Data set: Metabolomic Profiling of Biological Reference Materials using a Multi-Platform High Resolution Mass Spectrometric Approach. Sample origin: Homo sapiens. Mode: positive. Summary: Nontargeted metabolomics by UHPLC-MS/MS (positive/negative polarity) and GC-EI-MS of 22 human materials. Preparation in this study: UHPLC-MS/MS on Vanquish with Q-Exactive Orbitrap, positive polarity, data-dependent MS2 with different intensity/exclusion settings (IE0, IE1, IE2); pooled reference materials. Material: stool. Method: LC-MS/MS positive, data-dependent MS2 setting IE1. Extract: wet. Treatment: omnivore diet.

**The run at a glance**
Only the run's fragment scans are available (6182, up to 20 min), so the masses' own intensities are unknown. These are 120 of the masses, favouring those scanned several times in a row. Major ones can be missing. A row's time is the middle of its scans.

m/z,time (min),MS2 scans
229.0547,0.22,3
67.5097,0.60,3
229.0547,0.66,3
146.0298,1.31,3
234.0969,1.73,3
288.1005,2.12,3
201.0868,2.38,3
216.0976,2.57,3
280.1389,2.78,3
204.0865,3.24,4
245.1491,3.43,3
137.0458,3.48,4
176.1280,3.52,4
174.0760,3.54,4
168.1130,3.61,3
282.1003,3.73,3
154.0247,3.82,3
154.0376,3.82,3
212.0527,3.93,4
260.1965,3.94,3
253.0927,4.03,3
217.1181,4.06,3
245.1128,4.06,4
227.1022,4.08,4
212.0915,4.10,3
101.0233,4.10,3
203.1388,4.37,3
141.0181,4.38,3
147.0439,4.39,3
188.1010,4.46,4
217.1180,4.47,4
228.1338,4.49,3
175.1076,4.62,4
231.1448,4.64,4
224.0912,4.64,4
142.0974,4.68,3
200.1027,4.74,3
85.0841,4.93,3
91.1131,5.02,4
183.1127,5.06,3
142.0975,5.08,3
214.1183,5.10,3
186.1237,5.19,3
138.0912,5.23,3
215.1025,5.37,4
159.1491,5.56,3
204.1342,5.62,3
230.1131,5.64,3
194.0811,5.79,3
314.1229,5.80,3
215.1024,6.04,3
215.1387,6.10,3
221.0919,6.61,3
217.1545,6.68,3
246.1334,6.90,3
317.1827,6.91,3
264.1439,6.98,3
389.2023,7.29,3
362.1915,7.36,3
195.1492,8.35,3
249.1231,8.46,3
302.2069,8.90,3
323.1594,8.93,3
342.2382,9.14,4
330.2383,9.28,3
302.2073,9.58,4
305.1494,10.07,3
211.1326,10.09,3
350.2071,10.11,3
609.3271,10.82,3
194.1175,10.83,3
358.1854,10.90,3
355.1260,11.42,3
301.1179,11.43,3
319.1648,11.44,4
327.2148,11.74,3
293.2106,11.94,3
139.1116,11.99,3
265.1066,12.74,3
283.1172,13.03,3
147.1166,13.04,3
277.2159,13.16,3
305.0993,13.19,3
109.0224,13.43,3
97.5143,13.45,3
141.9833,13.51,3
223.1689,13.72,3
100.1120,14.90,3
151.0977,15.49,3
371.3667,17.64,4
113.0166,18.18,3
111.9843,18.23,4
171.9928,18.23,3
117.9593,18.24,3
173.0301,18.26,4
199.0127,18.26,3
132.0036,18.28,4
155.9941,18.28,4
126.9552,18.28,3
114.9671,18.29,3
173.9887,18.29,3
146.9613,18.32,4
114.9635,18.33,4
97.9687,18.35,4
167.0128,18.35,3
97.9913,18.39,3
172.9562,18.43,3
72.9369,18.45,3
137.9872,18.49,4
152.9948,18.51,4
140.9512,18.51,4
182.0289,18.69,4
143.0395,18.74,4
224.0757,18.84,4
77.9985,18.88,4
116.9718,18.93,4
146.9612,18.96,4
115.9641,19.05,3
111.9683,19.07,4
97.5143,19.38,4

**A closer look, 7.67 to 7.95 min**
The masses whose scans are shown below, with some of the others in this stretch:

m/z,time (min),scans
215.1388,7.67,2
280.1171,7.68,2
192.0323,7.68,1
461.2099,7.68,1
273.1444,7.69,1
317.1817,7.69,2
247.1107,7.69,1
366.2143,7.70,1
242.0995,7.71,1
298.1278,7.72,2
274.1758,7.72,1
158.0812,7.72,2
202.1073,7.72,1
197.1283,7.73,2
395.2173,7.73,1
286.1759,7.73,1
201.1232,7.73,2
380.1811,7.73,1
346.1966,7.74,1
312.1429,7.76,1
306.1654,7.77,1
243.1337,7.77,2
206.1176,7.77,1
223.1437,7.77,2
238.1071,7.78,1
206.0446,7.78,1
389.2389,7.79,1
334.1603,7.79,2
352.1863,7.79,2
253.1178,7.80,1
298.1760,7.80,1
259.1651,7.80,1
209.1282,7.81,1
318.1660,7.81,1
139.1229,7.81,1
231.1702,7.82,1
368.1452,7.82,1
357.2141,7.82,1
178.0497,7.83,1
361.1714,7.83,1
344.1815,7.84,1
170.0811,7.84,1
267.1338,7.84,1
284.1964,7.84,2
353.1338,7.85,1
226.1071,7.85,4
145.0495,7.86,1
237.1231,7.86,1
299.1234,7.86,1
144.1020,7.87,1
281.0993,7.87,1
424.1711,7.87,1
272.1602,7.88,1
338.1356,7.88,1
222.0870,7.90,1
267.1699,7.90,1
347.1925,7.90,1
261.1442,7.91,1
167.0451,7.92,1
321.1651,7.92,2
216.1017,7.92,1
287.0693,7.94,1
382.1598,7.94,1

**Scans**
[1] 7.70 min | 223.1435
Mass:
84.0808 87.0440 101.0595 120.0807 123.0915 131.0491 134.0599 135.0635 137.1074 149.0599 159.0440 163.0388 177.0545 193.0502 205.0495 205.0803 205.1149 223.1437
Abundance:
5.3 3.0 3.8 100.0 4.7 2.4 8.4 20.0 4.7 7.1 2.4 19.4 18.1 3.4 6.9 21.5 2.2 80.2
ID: The ion is C12H19N2O2+.
Peak formulas, by exact mass: 84.0808 C5H10N+ | 120.0807 C8H10N+ | 123.0915 C7H11N2+ | 134.0599 C8H8NO+ | 137.1074 C8H13N2+ | 149.0599 C9H9O2+ | 223.1437 precursor

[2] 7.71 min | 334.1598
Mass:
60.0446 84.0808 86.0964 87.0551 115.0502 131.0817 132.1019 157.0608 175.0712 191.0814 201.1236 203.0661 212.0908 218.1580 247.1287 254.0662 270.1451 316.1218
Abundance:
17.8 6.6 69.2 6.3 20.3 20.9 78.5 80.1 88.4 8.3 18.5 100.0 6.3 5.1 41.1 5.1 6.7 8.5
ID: Likely formula C13H23N3O7 ([M+H]+, ion C13H24N3O7+).
Chance of each structure for C13H23N3O7 [M+H]+: Ser-Asp-Leu, CC(C)CC(NC(=O)C(CC(=O)O)NC(=O)C(N)CO)C(=O)O: 8% | Ser-Asp-Ile, CCC(C)C(NC(=O)C(CC(=O)O)NC(=O)C(N)CO)C(=O)O: 5% | none of these: 87%
Peak formulas, by exact mass: 60.0446 C2H6NO+ | 84.0808 C5H10N+ | 86.0964 C5H12N+ | 87.0551 C3H7N2O+ | 115.0502 C4H7N2O2+ | 131.0817 C5H11N2O2+ | 132.1019 C6H14NO2+ | 157.0608 C6H9N2O3+ | 175.0712 C6H11N2O4+ | 191.0814 C10H11N2O2+ | 201.1236 C9H17N2O3+ | 203.0661 C7H11N2O5+ | 212.0908 C10H14NO4+ | 247.1287 C10H19N2O5+ | 270.1451 C12H20N3O4+

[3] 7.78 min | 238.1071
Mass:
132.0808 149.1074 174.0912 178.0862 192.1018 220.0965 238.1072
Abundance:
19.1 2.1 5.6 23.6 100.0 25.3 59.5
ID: Likely formula C12H15NO4 ([M+H]+, ion C12H16NO4+). Likely class: Carboxylic acids and derivatives.
Chance of each structure for C12H15NO4 [M+H]+: 2-(2-carboxyethylamino)-3-phenylpropanoic acid, O=C(O)CCNC(Cc1ccccc1)C(=O)O (in silico): 22% | none of these: 78%
Peak formulas, by exact mass: 132.0808 C9H10N+ | 174.0912 C11H12NO+ | 178.0862 C10H12NO2+ | 192.1018 C11H14NO2+ | 220.0965 C12H14NO3+ | 238.1072 precursor

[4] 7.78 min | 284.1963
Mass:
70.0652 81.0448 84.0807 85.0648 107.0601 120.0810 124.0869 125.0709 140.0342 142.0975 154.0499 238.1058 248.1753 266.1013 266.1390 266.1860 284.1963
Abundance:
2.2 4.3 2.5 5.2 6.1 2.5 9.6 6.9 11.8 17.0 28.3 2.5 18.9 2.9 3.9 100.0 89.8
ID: Likely formula C14H25N3O3 ([M+H]+, ion C14H26N3O3+).
Chance of each structure for C14H25N3O3 [M+H]+: CCC(O)CCCCC(=O)NC(CO)Cc1cnc[nH]1 (in silico): 7% | O=C(CCCCCCCO)NC(CO)Cc1cnc[nH]1 (in silico): 4% | none of these: 89%
Peak formulas, by exact mass: 81.0448 C4H5N2+ | 85.0648 C5H9O+ | 107.0601 C6H7N2+ | 124.0869 C6H10N3+ | 125.0709 C6H9N2O+ | 140.0342 C6H6NO3+ | 142.0975 C6H12N3O+ | 154.0499 C7H8NO3+ | 248.1753 C14H22N3O+ | 266.1860 C14H24N3O2+ | 284.1963 precursor

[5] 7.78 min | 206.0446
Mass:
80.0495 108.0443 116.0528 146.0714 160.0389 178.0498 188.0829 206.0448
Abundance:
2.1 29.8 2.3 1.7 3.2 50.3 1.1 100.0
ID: Tentatively xanthurenic acid, O=C(O)c1cc(O)c2cccc(O)c2n1 (C10H7NO4, [M+H]+). Likely class: Quinolines and derivatives.
Chance of each structure for C10H7NO4 [M+H]+: xanthurenic acid, O=C(O)c1cc(O)c2cccc(O)c2n1: 64% | none of these: 36%
Peak formulas, by exact mass: 108.0443 C6H6NO+ | 160.0389 C9H6NO2+ | 178.0498 C9H8NO3+ | 206.0448 precursor

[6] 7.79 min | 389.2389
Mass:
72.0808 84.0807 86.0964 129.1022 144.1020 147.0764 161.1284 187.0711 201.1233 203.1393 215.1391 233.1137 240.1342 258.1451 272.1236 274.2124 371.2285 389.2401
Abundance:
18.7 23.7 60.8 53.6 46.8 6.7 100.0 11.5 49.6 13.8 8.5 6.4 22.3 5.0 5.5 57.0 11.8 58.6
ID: Likely formula C17H32N4O6 ([M+H]+, ion C17H33N4O6+). Likely class: Polypeptides. A better scan would help confirm this.
Peak formulas, by exact mass: 72.0808 C4H10N+ | 84.0807 C5H10N+ | 86.0964 C5H12N+ | 129.1022 C6H13N2O+ | 144.1020 C7H14NO2+ | 147.0764 C5H11N2O3+ | 161.1284 C7H17N2O2+ | 187.0711 C7H11N2O4+ | 201.1233 C9H17N2O3+ | 203.1393 C9H19N2O3+ | 215.1391 C10H19N2O3+ | 233.1137 C9H17N2O5+ | 240.1342 C11H18N3O3+ | 258.1451 C11H20N3O4+ | 272.1236 C11H18N3O5+ | 274.2124 C13H28N3O3+ | 371.2285 C17H31N4O5+ | 389.2401 precursor

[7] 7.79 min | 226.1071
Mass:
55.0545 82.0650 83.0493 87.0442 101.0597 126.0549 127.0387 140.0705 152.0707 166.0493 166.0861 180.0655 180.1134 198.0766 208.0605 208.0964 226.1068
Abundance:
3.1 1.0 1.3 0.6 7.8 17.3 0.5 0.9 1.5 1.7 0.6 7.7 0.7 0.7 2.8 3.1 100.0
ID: Tentative composition C11H16NO4+.
Chance of each structure for C11H15NO4 [M+H]+: 5-(3-hydroxy-2-methyl-4-oxo-1-pyridinyl)pentanoic acid, Cc1c(O)c(=O)ccn1CCCCC(=O)O: 35% | none of these: 65%
Peak formulas, by exact mass: 55.0545 C4H7+ | 82.0650 C5H8N+ | 83.0493 C5H7O+ | 101.0597 C5H9O2+ | 126.0549 C6H8NO2+ | 140.0705 C7H10NO2+ | 152.0707 C8H10NO2+ | 166.0493 C8H8NO3+ | 180.0655 C9H10NO3+ | 208.0964 C11H14NO3+ | 226.1068 precursor

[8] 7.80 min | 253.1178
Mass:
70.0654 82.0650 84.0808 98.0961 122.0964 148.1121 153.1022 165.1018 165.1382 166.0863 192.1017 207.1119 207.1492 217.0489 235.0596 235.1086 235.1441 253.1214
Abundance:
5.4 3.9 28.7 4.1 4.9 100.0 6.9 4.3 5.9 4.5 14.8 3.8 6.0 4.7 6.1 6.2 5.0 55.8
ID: The ion is C12H17N2O4+.
Peak formulas, by exact mass: 70.0654 C4H8N+ | 84.0808 C5H10N+ | 98.0961 C6H12N+ | 122.0964 C8H12N+ | 148.1121 C10H14N+ | 153.1022 C8H13N2O+ | 165.1018 C9H13N2O+ | 165.1382 C10H17N2+ | 166.0863 C9H12NO2+ | 192.1017 C11H14NO2+

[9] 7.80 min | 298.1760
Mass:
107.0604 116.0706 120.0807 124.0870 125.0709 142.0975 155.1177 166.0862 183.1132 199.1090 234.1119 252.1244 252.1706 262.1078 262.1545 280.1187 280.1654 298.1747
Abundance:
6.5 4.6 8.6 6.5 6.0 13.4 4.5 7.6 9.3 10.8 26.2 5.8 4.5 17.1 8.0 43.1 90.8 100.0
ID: Tentative composition C14H24N3O4+.
Peak formulas, by exact mass: 107.0604 C6H7N2+ | 116.0706 C5H10NO2+ | 120.0807 C8H10N+ | 124.0870 C6H10N3+ | 125.0709 C6H9N2O+ | 142.0975 C6H12N3O+ | 155.1177 C8H15N2O+ | 166.0862 C9H12NO2+ | 183.1132 C9H15N2O2+ | 234.1119 C13H16NO3+ | 252.1706 C13H22N3O2+ | 262.1545 C14H20N3O2+ | 280.1654 C14H22N3O3+ | 298.1747 precursor

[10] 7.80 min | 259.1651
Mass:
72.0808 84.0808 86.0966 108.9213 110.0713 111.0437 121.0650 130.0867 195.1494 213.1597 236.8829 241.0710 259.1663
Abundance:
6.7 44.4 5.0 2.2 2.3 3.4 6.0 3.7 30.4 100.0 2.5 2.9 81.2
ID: Likely formula C12H22N2O4 ([M+H]+, ion C12H23N2O4+). Likely class: Carboxylic acids and derivatives.
Peak formulas, by exact mass: 72.0808 C4H10N+ | 84.0808 C5H10N+ | 86.0966 C5H12N+ | 121.0650 C8H9O+ | 195.1494 C11H19N2O+ | 213.1597 C11H21N2O2+ | 259.1663 precursor

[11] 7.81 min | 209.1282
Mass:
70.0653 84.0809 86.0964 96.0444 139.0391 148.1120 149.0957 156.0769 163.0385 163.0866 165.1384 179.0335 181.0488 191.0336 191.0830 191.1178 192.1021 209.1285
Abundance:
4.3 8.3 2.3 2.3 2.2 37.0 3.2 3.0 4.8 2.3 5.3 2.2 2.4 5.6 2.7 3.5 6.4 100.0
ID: The ion is C11H17N2O2+.
Peak formulas, by exact mass: 70.0653 C4H8N+ | 84.0809 C5H10N+ | 86.0964 C5H12N+ | 96.0444 C5H6NO+ | 148.1120 C10H14N+ | 149.0957 C10H13O+ | 163.0866 C9H11N2O+ | 165.1384 C10H17N2+ | 191.1178 C11H15N2O+ | 192.1021 C11H14NO2+ | 209.1285 precursor

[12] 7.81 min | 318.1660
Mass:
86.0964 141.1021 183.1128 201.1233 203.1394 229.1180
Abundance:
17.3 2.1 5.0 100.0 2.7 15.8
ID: Likely formula C13H23N3O6 ([M+H]+, ion C13H24N3O6+). Likely class: Polypeptides.
Chance of each structure for C13H23N3O6 [M+H]+: Asp-Ile-Ala, CCC(C)C(NC(=O)C(N)CC(=O)O)C(=O)NC(C)C(=O)O: 12% | Asp-Leu-Ala, CC(C)CC(NC(=O)C(N)CC(=O)O)C(=O)NC(C)C(=O)O: 11% | none of these: 77%
Peak formulas, by exact mass: 86.0964 C5H12N+ | 183.1128 C9H15N2O2+ | 201.1233 C9H17N2O3+ | 229.1180 C10H17N2O4+

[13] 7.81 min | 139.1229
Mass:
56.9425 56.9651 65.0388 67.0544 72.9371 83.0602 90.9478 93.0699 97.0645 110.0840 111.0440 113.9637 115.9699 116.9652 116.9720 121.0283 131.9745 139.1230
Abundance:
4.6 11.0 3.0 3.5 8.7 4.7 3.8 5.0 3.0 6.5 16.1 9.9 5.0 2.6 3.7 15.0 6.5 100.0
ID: Tentative composition C8H15N2+. A better scan would help confirm this.

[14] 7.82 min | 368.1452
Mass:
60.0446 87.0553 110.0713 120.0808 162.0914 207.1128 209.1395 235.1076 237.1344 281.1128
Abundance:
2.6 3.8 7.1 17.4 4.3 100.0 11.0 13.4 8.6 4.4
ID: Likely Ser-Phe-Asp, NC(CO)C(=O)NC(Cc1ccccc1)C(=O)NC(CC(=O)O)C(=O)O or a close isomer (C16H21N3O7, [M+H]+). Likely class: Polypeptides.
Peak formulas, by exact mass: 110.0713 C5H8N3+ | 120.0808 C8H10N+ | 162.0914 C10H12NO+ | 207.1128 C11H15N2O2+ | 235.1076 C12H15N2O3+ | 281.1128 C13H17N2O5+

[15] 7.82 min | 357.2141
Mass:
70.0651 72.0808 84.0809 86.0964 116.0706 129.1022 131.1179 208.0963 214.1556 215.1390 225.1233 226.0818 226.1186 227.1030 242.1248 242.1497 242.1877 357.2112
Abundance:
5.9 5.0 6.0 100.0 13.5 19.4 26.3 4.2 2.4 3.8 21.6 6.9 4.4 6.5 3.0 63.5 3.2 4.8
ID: Tentatively Ile-Gln-Pro, CCC(C)C(N)C(=O)NC(CCC(N)=O)C(=O)N1CCCC1C(=O)O or a related isomer (C16H28N4O5, [M+H]+). Likely class: Carboxylic acids and derivatives.
Peak formulas, by exact mass: 70.0651 C4H8N+ | 72.0808 C4H10N+ | 84.0809 C5H10N+ | 86.0964 C5H12N+ | 116.0706 C5H10NO2+ | 129.1022 C6H13N2O+ | 131.1179 C6H15N2O+ | 208.0963 C11H14NO3+ | 225.1233 C11H17N2O3+ | 226.0818 C9H12N3O4+ | 226.1186 C10H16N3O3+ | 227.1030 C10H15N2O4+ | 242.1497 C11H20N3O3+ | 357.2112 precursor

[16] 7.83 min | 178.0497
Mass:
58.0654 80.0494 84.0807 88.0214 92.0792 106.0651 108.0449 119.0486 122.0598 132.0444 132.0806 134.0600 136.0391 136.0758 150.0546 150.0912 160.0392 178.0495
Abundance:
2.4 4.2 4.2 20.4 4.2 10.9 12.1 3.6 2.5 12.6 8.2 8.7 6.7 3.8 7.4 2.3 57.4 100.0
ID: The ion is C9H8NO3+. Possibly formed in the source.
Peak formulas, by exact mass: 80.0494 C5H6N+ | 106.0651 C7H8N+ | 108.0449 C6H6NO+ | 119.0486 C8H7O+ | 122.0598 C7H8NO+ | 132.0444 C8H6NO+ | 134.0600 C8H8NO+ | 136.0391 C7H6NO2+ | 150.0546 C8H8NO2+ | 160.0392 C9H6NO2+ | 178.0495 precursor

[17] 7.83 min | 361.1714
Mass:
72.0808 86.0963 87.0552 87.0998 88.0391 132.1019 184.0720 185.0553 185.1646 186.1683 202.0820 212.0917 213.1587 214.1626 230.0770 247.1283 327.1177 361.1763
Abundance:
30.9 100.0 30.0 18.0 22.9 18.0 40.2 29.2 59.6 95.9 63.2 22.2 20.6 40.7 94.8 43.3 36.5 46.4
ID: Low-mass fragments fit 132.1019 C6H14NO2+, 88.0391 C3H6NO2+, 87.0552 C3H7N2O+, 86.0963 C5H12N+, 72.0808 C4H10N+.

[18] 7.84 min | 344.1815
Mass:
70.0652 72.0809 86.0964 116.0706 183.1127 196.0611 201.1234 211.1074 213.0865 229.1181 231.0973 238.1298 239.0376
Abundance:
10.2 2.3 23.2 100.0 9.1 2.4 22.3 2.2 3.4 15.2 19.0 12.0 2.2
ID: Likely formula C15H25N3O6 ([M+H]+, ion C15H26N3O6+). Likely class: Polypeptides.
Chance of each structure for C15H25N3O6 [M+H]+: Ile-Asp-Pro, CCC(C)C(N)C(=O)NC(CC(=O)O)C(=O)N1CCCC1C(=O)O: 18% | Leu-Asp-Pro, CC(C)CC(N)C(=O)NC(CC(=O)O)C(=O)N1CCCC1C(=O)O: 17% | none of these: 65%
Peak formulas, by exact mass: 70.0652 C4H8N+ | 86.0964 C5H12N+ | 116.0706 C5H10NO2+ | 183.1127 C9H15N2O2+ | 201.1234 C9H17N2O3+ | 229.1181 C10H17N2O4+ | 231.0973 C9H15N2O5+

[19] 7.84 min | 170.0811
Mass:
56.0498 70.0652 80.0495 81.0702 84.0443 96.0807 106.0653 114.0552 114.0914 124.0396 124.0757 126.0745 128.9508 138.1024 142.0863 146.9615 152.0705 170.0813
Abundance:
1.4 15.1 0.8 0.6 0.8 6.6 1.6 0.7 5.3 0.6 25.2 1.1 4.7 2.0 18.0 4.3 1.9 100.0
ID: The ion is C8H12NO3+.
Chance of each structure for C8H11NO3 [M+H]+: CC1OC(=O)C2CCCN2C1=O: 13% | none of these: 87%
Peak formulas, by exact mass: 56.0498 C3H6N+ | 70.0652 C4H8N+ | 96.0807 C6H10N+ | 106.0653 C7H8N+ | 114.0914 C6H12NO+ | 124.0757 C7H10NO+ | 142.0863 C7H12NO2+ | 152.0705 C8H10NO2+ | 170.0813 precursor

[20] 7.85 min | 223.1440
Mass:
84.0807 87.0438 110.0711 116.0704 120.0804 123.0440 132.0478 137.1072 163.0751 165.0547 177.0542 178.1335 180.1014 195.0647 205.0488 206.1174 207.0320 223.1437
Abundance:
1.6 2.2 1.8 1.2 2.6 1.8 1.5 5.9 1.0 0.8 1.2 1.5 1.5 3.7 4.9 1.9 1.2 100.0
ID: The ion is C12H19N2O2+.
Peak formulas, by exact mass: 84.0807 C5H10N+ | 87.0438 C4H7O2+ | 116.0704 C5H10NO2+ | 120.0804 C8H10N+ | 123.0440 C7H7O2+ | 137.1072 C8H13N2+ | 163.0751 C10H11O2+ | 180.1014 C10H14NO2+ | 206.1174 C12H16NO2+ | 223.1437 precursor

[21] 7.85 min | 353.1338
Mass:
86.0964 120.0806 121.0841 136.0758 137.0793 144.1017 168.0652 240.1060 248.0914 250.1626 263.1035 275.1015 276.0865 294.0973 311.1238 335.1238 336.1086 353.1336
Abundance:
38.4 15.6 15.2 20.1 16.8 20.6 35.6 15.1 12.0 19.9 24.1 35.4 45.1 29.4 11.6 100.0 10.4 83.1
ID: The ion is C16H21N2O7+. Likely class: Carboxylic acids and derivatives.
Peak formulas, by exact mass: 86.0964 C5H12N+ | 120.0806 C8H10N+ | 136.0758 C8H10NO+ | 144.1017 C7H14NO2+ | 168.0652 C8H10NO3+ | 248.0914 C13H14NO4+ | 263.1035 C13H15N2O4+ | 275.1015 C14H15N2O4+ | 276.0865 C14H14NO5+ | 294.0973 C14H16NO6+ | 311.1238 C14H19N2O6+ | 335.1238 C16H19N2O6+ | 336.1086 C16H18NO7+ | 353.1336 precursor

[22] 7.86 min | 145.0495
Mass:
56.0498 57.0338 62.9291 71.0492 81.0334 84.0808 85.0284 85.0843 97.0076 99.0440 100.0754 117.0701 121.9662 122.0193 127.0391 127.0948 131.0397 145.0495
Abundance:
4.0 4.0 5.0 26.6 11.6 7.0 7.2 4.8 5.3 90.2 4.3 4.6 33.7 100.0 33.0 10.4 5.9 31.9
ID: The ion is C6H9O4+. A better scan would help confirm this.
Peak formulas, by exact mass: 71.0492 C4H7O+ | 81.0334 C5H5O+ | 85.0284 C4H5O2+ | 99.0440 C5H7O2+ | 127.0391 C6H7O3+ | 145.0495 precursor

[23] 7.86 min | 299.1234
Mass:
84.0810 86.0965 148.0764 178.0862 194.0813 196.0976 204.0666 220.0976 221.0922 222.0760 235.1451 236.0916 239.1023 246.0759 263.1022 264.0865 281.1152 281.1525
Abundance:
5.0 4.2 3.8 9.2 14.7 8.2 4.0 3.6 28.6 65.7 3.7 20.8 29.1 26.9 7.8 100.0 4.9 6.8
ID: The ion is C13H19N2O6+.
Peak formulas, by exact mass: 84.0810 C5H10N+ | 86.0965 C5H12N+ | 178.0862 C10H12NO2+ | 194.0813 C10H12NO3+ | 196.0976 C10H14NO3+ | 221.0922 C11H13N2O3+ | 222.0760 C11H12NO4+ | 236.0916 C12H14NO4+ | 239.1023 C11H15N2O4+ | 246.0759 C13H12NO4+ | 263.1022 C13H15N2O4+ | 264.0865 C13H14NO5+

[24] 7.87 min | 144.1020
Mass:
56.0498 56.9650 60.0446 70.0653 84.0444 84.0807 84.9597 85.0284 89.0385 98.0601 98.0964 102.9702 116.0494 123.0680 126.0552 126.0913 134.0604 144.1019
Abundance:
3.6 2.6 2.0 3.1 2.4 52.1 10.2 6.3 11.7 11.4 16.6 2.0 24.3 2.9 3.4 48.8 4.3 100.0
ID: The ion is C7H14NO2+. Possibly formed in the source.
Peak formulas, by exact mass: 56.0498 C3H6N+ | 70.0653 C4H8N+ | 84.0444 C4H6NO+ | 84.0807 C5H10N+ | 85.0284 C4H5O2+ | 98.0601 C5H8NO+ | 98.0964 C6H12N+ | 126.0913 C7H12NO+ | 144.1019 precursor

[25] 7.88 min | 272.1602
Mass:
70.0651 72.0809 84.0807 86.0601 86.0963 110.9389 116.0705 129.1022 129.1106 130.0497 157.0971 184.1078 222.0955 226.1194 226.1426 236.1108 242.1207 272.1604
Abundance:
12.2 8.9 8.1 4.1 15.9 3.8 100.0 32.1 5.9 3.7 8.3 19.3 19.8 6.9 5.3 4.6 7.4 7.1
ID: Likely formula C12H21N3O4 ([M+H]+, ion C12H22N3O4+).
Chance of each structure for C12H21N3O4 [M+H]+: Val-Gly-Pro, CC(C)C(N)C(=O)NCC(=O)N1CCCC1C(=O)O: 8% | Gly-Val-Pro, CC(C)C(NC(=O)CN)C(=O)N1CCCC1C(=O)O: 8% | none of these: 84%
Peak formulas, by exact mass: 70.0651 C4H8N+ | 72.0809 C4H10N+ | 84.0807 C5H10N+ | 86.0601 C4H8NO+ | 86.0963 C5H12N+ | 116.0705 C5H10NO2+ | 129.1022 C6H13N2O+ | 157.0971 C7H13N2O2+ | 184.1078 C8H14N3O2+ | 226.1194 C10H16N3O3+ | 272.1604 precursor

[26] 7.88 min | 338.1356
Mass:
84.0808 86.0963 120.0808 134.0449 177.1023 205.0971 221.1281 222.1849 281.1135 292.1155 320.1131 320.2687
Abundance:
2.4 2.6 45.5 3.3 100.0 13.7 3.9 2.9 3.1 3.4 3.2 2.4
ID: Likely formula C15H19N3O6 ([M+H]+, ion C15H20N3O6+).
Chance of each structure for C15H19N3O6 [M+H]+: Gly-Phe-Asp, NCC(=O)NC(Cc1ccccc1)C(=O)NC(CC(=O)O)C(=O)O: 49% | none of these: 51%
Peak formulas, by exact mass: 120.0808 C8H10N+ | 177.1023 C10H13N2O+ | 205.0971 C11H13N2O2+

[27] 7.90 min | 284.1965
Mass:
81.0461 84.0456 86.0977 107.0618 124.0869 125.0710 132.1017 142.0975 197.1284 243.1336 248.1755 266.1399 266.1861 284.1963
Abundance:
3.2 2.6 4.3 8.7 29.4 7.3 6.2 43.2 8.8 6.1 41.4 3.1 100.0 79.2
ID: Likely formula C14H25N3O3 ([M+H]+, ion C14H26N3O3+).
Chance of each structure for C14H25N3O3 [M+H]+: CCCCCC(O)CC(=O)NC(CO)Cc1cnc[nH]1 (in silico): 7% | CCC(O)CCCCC(=O)NC(CO)Cc1cnc[nH]1 (in silico): 3% | O=C(CCCCCCCO)NC(CO)Cc1cnc[nH]1 (in silico): 3% | none of these: 87%
Peak formulas, by exact mass: 124.0869 C6H10N3+ | 125.0710 C6H9N2O+ | 132.1017 C6H14NO2+ | 142.0975 C6H12N3O+ | 197.1284 C10H17N2O2+ | 248.1755 C14H22N3O+ | 266.1861 C14H24N3O2+ | 284.1963 precursor

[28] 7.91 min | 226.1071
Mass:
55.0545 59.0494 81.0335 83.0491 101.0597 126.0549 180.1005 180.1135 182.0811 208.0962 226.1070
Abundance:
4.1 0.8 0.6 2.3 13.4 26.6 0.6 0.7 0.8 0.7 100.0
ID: Likely formula C11H15NO4 ([M+H]+, ion C11H16NO4+).
Chance of each structure for C11H15NO4 [M+H]+: 5-(3-hydroxy-2-methyl-4-oxo-1-pyridinyl)pentanoic acid, Cc1c(O)c(=O)ccn1CCCCC(=O)O: 17% | Cc1cc(O)cc(=O)n1CCCCC(=O)O (in silico): 6% | none of these: 77%
Peak formulas, by exact mass: 55.0545 C4H7+ | 83.0491 C5H7O+ | 101.0597 C5H9O2+ | 126.0549 C6H8NO2+ | 226.1070 precursor

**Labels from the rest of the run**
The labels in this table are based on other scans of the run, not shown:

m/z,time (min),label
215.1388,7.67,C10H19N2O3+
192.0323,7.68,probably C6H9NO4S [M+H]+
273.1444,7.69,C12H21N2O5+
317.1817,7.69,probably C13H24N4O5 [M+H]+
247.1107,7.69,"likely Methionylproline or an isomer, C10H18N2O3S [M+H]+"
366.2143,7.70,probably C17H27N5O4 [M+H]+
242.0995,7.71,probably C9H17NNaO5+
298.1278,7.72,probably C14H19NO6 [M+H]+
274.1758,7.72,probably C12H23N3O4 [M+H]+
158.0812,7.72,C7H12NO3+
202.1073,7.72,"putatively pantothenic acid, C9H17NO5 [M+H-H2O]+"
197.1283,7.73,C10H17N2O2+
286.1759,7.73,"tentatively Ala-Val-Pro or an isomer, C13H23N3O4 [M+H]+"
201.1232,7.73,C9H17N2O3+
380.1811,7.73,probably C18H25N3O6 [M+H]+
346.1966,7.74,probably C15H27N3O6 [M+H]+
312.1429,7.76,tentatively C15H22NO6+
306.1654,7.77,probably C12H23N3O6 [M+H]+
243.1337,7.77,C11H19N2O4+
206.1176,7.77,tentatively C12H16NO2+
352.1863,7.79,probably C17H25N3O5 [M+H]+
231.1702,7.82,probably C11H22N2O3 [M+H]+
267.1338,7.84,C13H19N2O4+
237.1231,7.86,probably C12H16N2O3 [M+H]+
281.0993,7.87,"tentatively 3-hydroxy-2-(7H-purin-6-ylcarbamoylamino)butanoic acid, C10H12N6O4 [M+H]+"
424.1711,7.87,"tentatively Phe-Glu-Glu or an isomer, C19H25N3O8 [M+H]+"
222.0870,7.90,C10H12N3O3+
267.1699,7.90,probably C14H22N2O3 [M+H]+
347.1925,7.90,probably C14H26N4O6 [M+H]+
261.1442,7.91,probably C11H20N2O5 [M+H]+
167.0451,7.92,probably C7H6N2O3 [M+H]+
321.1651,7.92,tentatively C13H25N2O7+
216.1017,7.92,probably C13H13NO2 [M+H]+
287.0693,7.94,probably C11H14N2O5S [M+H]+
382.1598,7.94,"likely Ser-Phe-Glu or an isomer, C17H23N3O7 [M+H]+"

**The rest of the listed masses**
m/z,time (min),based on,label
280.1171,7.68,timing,probably [M+H-H2O]+ of the molecule that gives 298.1278 (C14H19NO6)
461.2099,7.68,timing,probably [2M+Na]+ of the molecule that gives 202.1073 (putatively pantothenic acid)
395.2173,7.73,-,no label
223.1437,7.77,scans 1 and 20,C12H19N2O2+
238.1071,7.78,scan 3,probably C12H15NO4 [M+H]+
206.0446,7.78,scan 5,"tentatively xanthurenic acid, C10H7NO4 [M+H]+"
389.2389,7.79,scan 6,probably C17H32N4O6 [M+H]+
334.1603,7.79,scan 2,probably C13H23N3O7 [M+H]+
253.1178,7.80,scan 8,C12H17N2O4+
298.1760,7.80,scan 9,tentatively C14H24N3O4+
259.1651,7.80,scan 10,probably C12H22N2O4 [M+H]+
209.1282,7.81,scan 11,C11H17N2O2+
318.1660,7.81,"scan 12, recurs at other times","probably C13H23N3O6 [M+H]+ (perhaps background, or a peak's tail)"
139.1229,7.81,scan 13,tentatively C8H15N2+
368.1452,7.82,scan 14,"likely Ser-Phe-Asp or an isomer, C16H21N3O7 [M+H]+"
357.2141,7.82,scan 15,"tentatively Ile-Gln-Pro or an isomer, C16H28N4O5 [M+H]+"
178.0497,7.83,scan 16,C9H8NO3+
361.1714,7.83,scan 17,no label
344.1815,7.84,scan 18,probably C15H25N3O6 [M+H]+
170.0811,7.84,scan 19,C8H12NO3+
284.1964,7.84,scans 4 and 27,probably C14H25N3O3 [M+H]+
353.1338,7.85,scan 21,C16H21N2O7+
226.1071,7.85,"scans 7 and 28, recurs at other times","probably C11H15NO4 [M+H]+ (perhaps background, or a peak's tail)"
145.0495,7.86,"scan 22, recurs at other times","probably C6H9O4+ (perhaps background, or a peak's tail)"
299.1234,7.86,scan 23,C13H19N2O6+
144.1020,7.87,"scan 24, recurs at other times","C7H14NO2+ (perhaps background, or a peak's tail)"
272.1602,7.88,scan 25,probably C12H21N3O4 [M+H]+
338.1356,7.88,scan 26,probably C15H19N3O6 [M+H]+

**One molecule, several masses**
- At 7.72 min, 2 masses probably come from one molecule, C14H19NO6: 298.1278 [M+H]+ and 280.1171 [M+H-H2O]+.
- At 7.72 min, 2 masses probably come from one molecule, putatively pantothenic acid (C9H17NO5): 202.1073 [M+H-H2O]+ and 461.2099 [2M+Na]+.